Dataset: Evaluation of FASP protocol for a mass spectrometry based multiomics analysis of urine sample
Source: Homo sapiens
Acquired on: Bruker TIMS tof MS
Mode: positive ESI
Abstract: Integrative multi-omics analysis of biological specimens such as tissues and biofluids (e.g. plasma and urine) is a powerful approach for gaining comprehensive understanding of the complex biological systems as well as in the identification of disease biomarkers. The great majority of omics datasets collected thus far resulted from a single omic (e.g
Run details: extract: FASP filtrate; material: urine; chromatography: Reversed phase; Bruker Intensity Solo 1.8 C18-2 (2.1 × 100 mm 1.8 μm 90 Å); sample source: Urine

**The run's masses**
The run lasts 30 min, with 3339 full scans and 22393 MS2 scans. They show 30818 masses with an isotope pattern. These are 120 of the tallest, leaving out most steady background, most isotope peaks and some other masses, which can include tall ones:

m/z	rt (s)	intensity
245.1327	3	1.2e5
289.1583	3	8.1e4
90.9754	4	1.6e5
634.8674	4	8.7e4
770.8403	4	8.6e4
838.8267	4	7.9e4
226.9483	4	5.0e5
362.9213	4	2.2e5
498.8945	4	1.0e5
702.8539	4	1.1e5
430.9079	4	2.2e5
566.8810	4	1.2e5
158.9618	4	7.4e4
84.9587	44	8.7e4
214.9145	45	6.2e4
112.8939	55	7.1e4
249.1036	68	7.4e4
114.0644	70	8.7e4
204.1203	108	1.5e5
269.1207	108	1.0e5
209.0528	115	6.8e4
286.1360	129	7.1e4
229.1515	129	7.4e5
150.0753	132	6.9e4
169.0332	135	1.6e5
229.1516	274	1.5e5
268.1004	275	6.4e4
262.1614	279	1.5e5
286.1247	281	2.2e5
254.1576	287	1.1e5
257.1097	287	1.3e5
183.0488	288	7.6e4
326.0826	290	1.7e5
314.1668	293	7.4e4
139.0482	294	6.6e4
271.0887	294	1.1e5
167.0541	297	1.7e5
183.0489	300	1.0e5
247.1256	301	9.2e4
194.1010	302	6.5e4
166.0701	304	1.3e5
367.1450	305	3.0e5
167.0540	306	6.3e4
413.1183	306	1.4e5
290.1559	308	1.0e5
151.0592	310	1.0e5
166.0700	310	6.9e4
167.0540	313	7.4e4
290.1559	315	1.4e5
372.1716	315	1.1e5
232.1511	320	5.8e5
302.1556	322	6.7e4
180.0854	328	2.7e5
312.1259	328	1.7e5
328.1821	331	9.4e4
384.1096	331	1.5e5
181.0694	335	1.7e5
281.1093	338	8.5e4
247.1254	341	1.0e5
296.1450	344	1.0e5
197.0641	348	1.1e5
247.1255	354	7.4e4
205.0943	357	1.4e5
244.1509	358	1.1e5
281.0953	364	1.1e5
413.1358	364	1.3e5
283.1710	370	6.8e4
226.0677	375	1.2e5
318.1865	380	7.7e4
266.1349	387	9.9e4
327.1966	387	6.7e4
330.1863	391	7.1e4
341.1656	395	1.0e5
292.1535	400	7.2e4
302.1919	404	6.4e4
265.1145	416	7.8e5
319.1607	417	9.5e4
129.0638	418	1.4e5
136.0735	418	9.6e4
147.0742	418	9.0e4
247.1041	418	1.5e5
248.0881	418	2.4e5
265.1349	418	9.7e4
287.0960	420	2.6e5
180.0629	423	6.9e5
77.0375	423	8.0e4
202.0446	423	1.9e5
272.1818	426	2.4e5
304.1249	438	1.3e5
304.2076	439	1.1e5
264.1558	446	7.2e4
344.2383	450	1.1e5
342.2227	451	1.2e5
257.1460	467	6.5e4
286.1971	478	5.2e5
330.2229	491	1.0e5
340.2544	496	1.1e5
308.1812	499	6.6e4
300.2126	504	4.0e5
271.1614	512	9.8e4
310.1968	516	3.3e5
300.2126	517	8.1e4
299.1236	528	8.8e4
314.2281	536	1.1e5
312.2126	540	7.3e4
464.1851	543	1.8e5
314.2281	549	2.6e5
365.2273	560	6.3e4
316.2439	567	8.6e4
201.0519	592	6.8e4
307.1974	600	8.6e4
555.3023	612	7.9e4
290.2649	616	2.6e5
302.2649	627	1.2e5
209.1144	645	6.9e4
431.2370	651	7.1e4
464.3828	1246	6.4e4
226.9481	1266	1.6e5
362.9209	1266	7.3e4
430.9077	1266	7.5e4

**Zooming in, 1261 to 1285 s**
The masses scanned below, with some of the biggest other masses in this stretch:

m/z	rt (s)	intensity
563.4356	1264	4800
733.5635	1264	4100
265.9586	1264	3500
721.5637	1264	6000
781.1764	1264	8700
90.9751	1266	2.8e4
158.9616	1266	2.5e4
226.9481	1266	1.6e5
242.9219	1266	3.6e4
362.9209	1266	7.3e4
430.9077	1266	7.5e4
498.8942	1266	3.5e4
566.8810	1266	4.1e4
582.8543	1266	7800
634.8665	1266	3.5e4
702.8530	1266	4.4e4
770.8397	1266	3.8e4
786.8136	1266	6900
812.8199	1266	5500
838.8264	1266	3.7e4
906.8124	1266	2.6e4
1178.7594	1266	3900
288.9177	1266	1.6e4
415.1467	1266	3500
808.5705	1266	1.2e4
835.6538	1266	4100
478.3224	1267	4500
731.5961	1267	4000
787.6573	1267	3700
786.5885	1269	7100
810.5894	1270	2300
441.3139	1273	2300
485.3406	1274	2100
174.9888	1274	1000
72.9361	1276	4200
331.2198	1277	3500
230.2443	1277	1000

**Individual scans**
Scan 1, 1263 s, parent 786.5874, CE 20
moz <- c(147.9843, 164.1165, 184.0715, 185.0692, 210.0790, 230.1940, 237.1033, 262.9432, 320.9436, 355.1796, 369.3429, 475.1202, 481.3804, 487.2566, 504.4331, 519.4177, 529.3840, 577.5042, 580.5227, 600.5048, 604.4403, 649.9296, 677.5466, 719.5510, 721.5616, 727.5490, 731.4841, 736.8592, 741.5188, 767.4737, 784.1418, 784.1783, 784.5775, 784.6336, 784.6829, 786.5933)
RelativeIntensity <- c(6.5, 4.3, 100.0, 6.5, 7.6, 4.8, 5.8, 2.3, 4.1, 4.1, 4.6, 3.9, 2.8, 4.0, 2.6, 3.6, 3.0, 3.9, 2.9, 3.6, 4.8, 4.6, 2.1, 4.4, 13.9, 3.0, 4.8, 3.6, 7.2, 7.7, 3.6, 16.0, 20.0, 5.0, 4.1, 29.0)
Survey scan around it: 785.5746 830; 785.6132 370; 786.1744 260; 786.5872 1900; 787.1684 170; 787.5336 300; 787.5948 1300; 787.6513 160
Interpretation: Ion formula probably C44H85NO8P+. This scan alone may not settle the call.
Peaks: 184.0715: C5H15NO4P+; 719.5510: C40H80O8P+ (loss of C4H5N); 786.5933: precursor

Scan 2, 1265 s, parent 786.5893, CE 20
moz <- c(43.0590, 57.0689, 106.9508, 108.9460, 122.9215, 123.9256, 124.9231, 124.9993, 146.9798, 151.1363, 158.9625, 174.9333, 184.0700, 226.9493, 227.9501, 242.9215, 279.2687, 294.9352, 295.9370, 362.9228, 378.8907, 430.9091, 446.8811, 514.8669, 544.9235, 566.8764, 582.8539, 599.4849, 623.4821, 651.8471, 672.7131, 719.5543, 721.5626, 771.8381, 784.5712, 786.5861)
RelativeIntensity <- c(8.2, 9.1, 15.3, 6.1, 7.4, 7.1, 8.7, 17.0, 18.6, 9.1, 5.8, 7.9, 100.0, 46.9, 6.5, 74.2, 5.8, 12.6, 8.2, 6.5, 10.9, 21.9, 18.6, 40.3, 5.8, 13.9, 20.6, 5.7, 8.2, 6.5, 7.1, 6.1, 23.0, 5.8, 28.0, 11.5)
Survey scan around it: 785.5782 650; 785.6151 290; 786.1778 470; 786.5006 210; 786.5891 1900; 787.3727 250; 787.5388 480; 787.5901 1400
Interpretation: Ion formula C44H85NO8P+; adduct and structure open. This scan alone may not settle the call. Some main peaks are unassigned, so the spectrum may be mixed.

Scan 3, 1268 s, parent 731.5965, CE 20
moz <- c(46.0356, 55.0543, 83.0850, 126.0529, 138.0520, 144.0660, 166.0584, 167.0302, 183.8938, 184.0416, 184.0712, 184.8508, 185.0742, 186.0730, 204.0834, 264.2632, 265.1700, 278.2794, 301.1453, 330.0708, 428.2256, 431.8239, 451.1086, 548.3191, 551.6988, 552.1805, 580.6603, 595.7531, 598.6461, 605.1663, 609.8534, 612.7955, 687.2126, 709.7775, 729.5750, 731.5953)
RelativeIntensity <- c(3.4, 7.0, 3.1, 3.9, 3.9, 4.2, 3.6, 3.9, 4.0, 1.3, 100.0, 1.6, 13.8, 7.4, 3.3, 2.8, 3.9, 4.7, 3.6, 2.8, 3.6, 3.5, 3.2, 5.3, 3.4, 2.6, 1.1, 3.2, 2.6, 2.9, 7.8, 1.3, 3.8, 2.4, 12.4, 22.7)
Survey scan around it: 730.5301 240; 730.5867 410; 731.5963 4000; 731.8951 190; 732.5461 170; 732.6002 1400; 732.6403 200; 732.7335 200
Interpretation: Ion formula probably C41H84N2O6P+.
Peaks: 55.0543: C4H7+; 144.0660: C6H10NO3+; 184.0712: C5H15NO4P+; 731.5953: precursor

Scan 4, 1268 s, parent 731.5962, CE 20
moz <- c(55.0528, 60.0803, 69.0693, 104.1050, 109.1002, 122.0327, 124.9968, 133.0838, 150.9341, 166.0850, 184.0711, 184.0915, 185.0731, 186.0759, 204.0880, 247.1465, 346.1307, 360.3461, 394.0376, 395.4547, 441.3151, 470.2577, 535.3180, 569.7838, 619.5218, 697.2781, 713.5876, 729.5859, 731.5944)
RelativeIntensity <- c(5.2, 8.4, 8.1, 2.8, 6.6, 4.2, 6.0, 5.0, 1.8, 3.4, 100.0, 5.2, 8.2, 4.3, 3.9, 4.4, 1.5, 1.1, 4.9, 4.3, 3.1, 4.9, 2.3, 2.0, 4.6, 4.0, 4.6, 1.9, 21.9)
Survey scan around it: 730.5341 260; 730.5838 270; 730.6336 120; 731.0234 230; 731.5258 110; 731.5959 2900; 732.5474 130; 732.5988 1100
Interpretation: Ion formula C41H84N2O6P+; adduct and structure open. Likely class: Sphingolipids.
Peaks: 55.0528: C4H7+; 60.0803: C3H10N+; 69.0693: C5H9+; 109.1002: C8H13+; 124.9968: C4HN2O3+; 184.0711: C5H15NO4P+; 395.4547: C28H59+; 713.5876: C41H82N2O5P+ (loss of H2O); 731.5944: precursor

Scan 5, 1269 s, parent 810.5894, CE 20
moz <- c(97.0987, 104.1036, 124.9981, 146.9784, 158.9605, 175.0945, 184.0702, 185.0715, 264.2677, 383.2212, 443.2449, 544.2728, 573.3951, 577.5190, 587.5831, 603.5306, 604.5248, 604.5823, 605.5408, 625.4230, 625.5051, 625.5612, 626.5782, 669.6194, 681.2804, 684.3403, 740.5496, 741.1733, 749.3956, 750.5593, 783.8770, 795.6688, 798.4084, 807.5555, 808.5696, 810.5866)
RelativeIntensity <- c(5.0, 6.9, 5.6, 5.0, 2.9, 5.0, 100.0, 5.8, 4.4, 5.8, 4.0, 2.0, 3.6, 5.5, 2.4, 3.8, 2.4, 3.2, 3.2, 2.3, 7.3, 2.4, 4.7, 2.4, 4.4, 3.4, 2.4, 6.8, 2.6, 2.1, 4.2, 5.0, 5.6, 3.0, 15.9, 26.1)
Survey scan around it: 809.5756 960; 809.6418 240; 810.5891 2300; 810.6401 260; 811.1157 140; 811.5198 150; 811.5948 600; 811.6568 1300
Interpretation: C46H85NO8P+; most likely C46H84NO8P as [M+H]+. No structure assigned. Likely class: Glycerophospholipids. This scan alone may not settle the call.
Peaks: 124.9981: C2H6O4P+; 175.0945: C8H15O4+; 184.0702: C5H15NO4P+; 264.2677: C18H34N+; 577.5190: C37H69O4+

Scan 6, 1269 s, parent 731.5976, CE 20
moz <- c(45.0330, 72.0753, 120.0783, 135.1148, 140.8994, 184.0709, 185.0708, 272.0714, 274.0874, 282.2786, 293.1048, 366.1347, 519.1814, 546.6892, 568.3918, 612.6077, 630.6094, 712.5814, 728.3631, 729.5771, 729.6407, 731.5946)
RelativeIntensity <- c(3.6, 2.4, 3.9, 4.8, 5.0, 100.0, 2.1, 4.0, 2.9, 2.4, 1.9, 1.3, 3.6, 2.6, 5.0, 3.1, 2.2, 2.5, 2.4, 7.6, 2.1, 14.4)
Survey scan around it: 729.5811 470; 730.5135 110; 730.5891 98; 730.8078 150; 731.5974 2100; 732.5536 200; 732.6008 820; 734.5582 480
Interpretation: [M+H]+ of SM 36:1;O2, C41H83N2O6P (rule-based lipid annotation). Sum composition; the individual chains are not resolved.
Peaks: 135.1148: C10H15+; 184.0709: C5H15NO4P+; 731.5946: precursor

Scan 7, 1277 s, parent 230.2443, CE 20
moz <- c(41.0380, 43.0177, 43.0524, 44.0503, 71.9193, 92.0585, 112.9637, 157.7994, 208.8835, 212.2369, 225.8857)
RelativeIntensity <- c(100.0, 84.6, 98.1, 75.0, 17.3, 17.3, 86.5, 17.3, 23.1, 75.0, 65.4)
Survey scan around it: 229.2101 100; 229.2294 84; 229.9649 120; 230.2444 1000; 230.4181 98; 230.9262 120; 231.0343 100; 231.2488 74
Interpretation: Low-mass fragments fit 43.0524 C3H7+.

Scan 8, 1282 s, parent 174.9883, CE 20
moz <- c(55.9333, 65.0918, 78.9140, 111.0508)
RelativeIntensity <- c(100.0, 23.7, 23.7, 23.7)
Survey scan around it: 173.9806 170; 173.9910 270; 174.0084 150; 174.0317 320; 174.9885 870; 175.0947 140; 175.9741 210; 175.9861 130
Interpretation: Reads as inorganic or metal-containing ion.

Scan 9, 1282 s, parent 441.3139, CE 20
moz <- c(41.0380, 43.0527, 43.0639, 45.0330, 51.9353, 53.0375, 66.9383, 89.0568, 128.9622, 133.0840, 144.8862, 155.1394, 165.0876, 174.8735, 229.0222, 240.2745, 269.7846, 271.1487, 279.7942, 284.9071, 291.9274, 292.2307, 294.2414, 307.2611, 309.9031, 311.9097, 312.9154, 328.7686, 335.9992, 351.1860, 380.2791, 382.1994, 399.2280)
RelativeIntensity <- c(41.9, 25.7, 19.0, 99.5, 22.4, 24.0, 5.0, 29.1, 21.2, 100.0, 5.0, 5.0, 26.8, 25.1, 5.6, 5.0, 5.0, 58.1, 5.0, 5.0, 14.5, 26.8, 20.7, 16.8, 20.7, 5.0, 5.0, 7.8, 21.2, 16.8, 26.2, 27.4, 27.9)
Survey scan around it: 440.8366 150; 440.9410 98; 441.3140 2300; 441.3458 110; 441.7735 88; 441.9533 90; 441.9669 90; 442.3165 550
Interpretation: Low-mass fragments fit 45.0330 C2H5O+, 43.0527 C3H7+, 41.0380 C3H5+.

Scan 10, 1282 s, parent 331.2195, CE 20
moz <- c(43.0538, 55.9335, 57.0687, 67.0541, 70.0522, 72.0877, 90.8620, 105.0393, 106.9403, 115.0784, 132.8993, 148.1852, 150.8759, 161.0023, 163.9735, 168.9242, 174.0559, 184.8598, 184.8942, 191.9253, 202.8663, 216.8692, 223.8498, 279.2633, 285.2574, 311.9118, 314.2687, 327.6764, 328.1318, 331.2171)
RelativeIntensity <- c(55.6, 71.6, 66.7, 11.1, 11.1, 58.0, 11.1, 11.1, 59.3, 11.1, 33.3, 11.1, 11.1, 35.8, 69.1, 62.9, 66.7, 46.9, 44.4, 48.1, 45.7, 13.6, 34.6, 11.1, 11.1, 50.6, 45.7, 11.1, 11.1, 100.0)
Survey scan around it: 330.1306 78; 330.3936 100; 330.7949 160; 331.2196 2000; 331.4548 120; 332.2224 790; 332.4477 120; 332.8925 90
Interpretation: Low-mass fragments fit 57.0687 C4H9+, 43.0538 C3H7+.

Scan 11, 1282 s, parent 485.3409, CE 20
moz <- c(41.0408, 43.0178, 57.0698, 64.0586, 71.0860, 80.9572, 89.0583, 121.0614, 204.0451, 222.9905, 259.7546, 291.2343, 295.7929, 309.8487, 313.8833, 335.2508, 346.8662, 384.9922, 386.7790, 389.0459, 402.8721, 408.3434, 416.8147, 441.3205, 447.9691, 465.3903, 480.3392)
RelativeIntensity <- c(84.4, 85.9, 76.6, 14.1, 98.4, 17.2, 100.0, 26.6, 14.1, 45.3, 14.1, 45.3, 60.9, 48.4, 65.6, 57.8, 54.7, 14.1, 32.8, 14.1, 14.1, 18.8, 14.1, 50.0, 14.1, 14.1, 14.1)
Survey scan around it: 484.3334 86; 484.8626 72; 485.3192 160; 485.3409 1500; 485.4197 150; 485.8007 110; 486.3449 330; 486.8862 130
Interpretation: Low-mass fragments fit 89.0583 C4H9O2+, 71.0860 C5H11+, 57.0698 C4H9+, 43.0178 C2H3O+.

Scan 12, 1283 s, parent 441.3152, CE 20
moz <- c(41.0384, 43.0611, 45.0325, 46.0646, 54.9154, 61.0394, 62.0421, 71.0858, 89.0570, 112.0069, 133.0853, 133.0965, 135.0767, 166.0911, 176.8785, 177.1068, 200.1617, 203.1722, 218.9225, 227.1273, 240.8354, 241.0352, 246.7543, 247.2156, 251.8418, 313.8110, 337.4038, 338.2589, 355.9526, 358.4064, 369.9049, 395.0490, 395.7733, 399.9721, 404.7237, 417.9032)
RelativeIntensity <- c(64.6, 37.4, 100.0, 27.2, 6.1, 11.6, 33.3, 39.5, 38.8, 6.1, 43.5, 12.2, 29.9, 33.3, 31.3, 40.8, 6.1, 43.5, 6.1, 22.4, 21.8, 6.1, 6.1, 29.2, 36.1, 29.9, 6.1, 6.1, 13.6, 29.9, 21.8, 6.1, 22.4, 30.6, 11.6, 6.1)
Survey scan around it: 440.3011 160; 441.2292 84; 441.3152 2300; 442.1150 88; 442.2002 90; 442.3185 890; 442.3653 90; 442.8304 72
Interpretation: Low-mass fragments fit 71.0858 C5H11+, 46.0646 C2H8N+, 45.0325 C2H5O+, 41.0384 C3H5+.

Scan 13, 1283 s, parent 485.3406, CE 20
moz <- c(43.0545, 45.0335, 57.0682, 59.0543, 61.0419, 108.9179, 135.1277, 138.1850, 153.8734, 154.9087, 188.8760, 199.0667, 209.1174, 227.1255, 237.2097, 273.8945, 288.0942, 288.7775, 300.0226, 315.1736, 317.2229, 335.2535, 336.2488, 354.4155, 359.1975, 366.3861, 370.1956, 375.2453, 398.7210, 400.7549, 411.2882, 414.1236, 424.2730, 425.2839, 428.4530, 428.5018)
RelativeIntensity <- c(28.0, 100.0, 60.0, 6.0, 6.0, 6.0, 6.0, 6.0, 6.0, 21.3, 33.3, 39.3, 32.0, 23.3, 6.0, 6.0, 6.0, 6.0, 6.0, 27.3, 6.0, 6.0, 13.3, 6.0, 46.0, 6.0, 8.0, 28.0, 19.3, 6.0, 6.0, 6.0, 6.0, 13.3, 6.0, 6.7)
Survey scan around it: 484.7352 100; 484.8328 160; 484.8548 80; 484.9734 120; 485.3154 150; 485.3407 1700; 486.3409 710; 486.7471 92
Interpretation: Low-mass fragments fit 57.0682 C4H9+, 45.0335 C2H5O+, 43.0545 C3H7+.

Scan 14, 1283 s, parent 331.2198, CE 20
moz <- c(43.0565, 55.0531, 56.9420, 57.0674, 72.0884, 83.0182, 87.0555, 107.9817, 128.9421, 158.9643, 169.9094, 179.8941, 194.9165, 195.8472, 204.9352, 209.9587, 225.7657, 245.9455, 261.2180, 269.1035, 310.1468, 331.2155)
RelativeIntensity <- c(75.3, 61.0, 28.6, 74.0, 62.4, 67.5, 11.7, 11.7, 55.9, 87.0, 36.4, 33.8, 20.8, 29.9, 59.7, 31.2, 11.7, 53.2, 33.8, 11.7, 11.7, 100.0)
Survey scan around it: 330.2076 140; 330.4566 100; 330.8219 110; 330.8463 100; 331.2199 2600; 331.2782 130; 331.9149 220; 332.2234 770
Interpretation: Low-mass fragments fit 87.0555 C3H7N2O+, 55.0531 C4H7+.

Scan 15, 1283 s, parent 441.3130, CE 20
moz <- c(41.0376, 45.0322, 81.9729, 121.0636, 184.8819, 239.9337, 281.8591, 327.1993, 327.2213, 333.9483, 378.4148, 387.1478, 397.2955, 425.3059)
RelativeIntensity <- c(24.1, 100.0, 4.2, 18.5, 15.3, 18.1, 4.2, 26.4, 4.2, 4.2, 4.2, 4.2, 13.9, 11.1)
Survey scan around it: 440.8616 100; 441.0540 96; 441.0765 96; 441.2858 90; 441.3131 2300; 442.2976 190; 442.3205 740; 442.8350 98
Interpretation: Low-mass fragments fit 45.0322 C2H5O+, 41.0376 C3H5+. Tentative formulas, best first: C24H45N2O3S+, score 0.09.

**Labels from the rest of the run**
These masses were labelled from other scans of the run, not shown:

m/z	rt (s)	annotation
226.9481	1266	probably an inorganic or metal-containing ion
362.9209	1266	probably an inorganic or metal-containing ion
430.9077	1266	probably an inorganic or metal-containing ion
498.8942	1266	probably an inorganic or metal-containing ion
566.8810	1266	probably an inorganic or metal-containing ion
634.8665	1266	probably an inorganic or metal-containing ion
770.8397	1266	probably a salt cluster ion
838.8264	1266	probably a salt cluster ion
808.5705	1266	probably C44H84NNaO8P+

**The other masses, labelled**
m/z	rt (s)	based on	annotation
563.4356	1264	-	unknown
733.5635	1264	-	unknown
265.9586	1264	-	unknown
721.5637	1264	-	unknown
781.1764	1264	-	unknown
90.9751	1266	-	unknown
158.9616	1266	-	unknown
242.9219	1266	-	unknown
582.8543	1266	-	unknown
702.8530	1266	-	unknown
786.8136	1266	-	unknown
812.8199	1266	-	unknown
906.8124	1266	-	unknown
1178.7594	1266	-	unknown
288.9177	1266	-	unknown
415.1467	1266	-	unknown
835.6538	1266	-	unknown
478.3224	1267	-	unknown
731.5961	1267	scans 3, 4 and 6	SM 36:1;O2, C41H83N2O6P [M+H]+
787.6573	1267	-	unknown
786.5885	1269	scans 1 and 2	tentatively C44H85NO8P+
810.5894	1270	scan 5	probably C46H84NO8P [M+H]+
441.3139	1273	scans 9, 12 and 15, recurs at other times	unknown (perhaps background, or a peak's tail)
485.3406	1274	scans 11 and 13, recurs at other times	unknown (perhaps background, or a peak's tail)
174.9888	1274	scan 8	probably an inorganic or metal-containing ion
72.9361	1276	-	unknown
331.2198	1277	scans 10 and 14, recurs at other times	unknown (perhaps background, or a peak's tail)
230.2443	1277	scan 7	unknown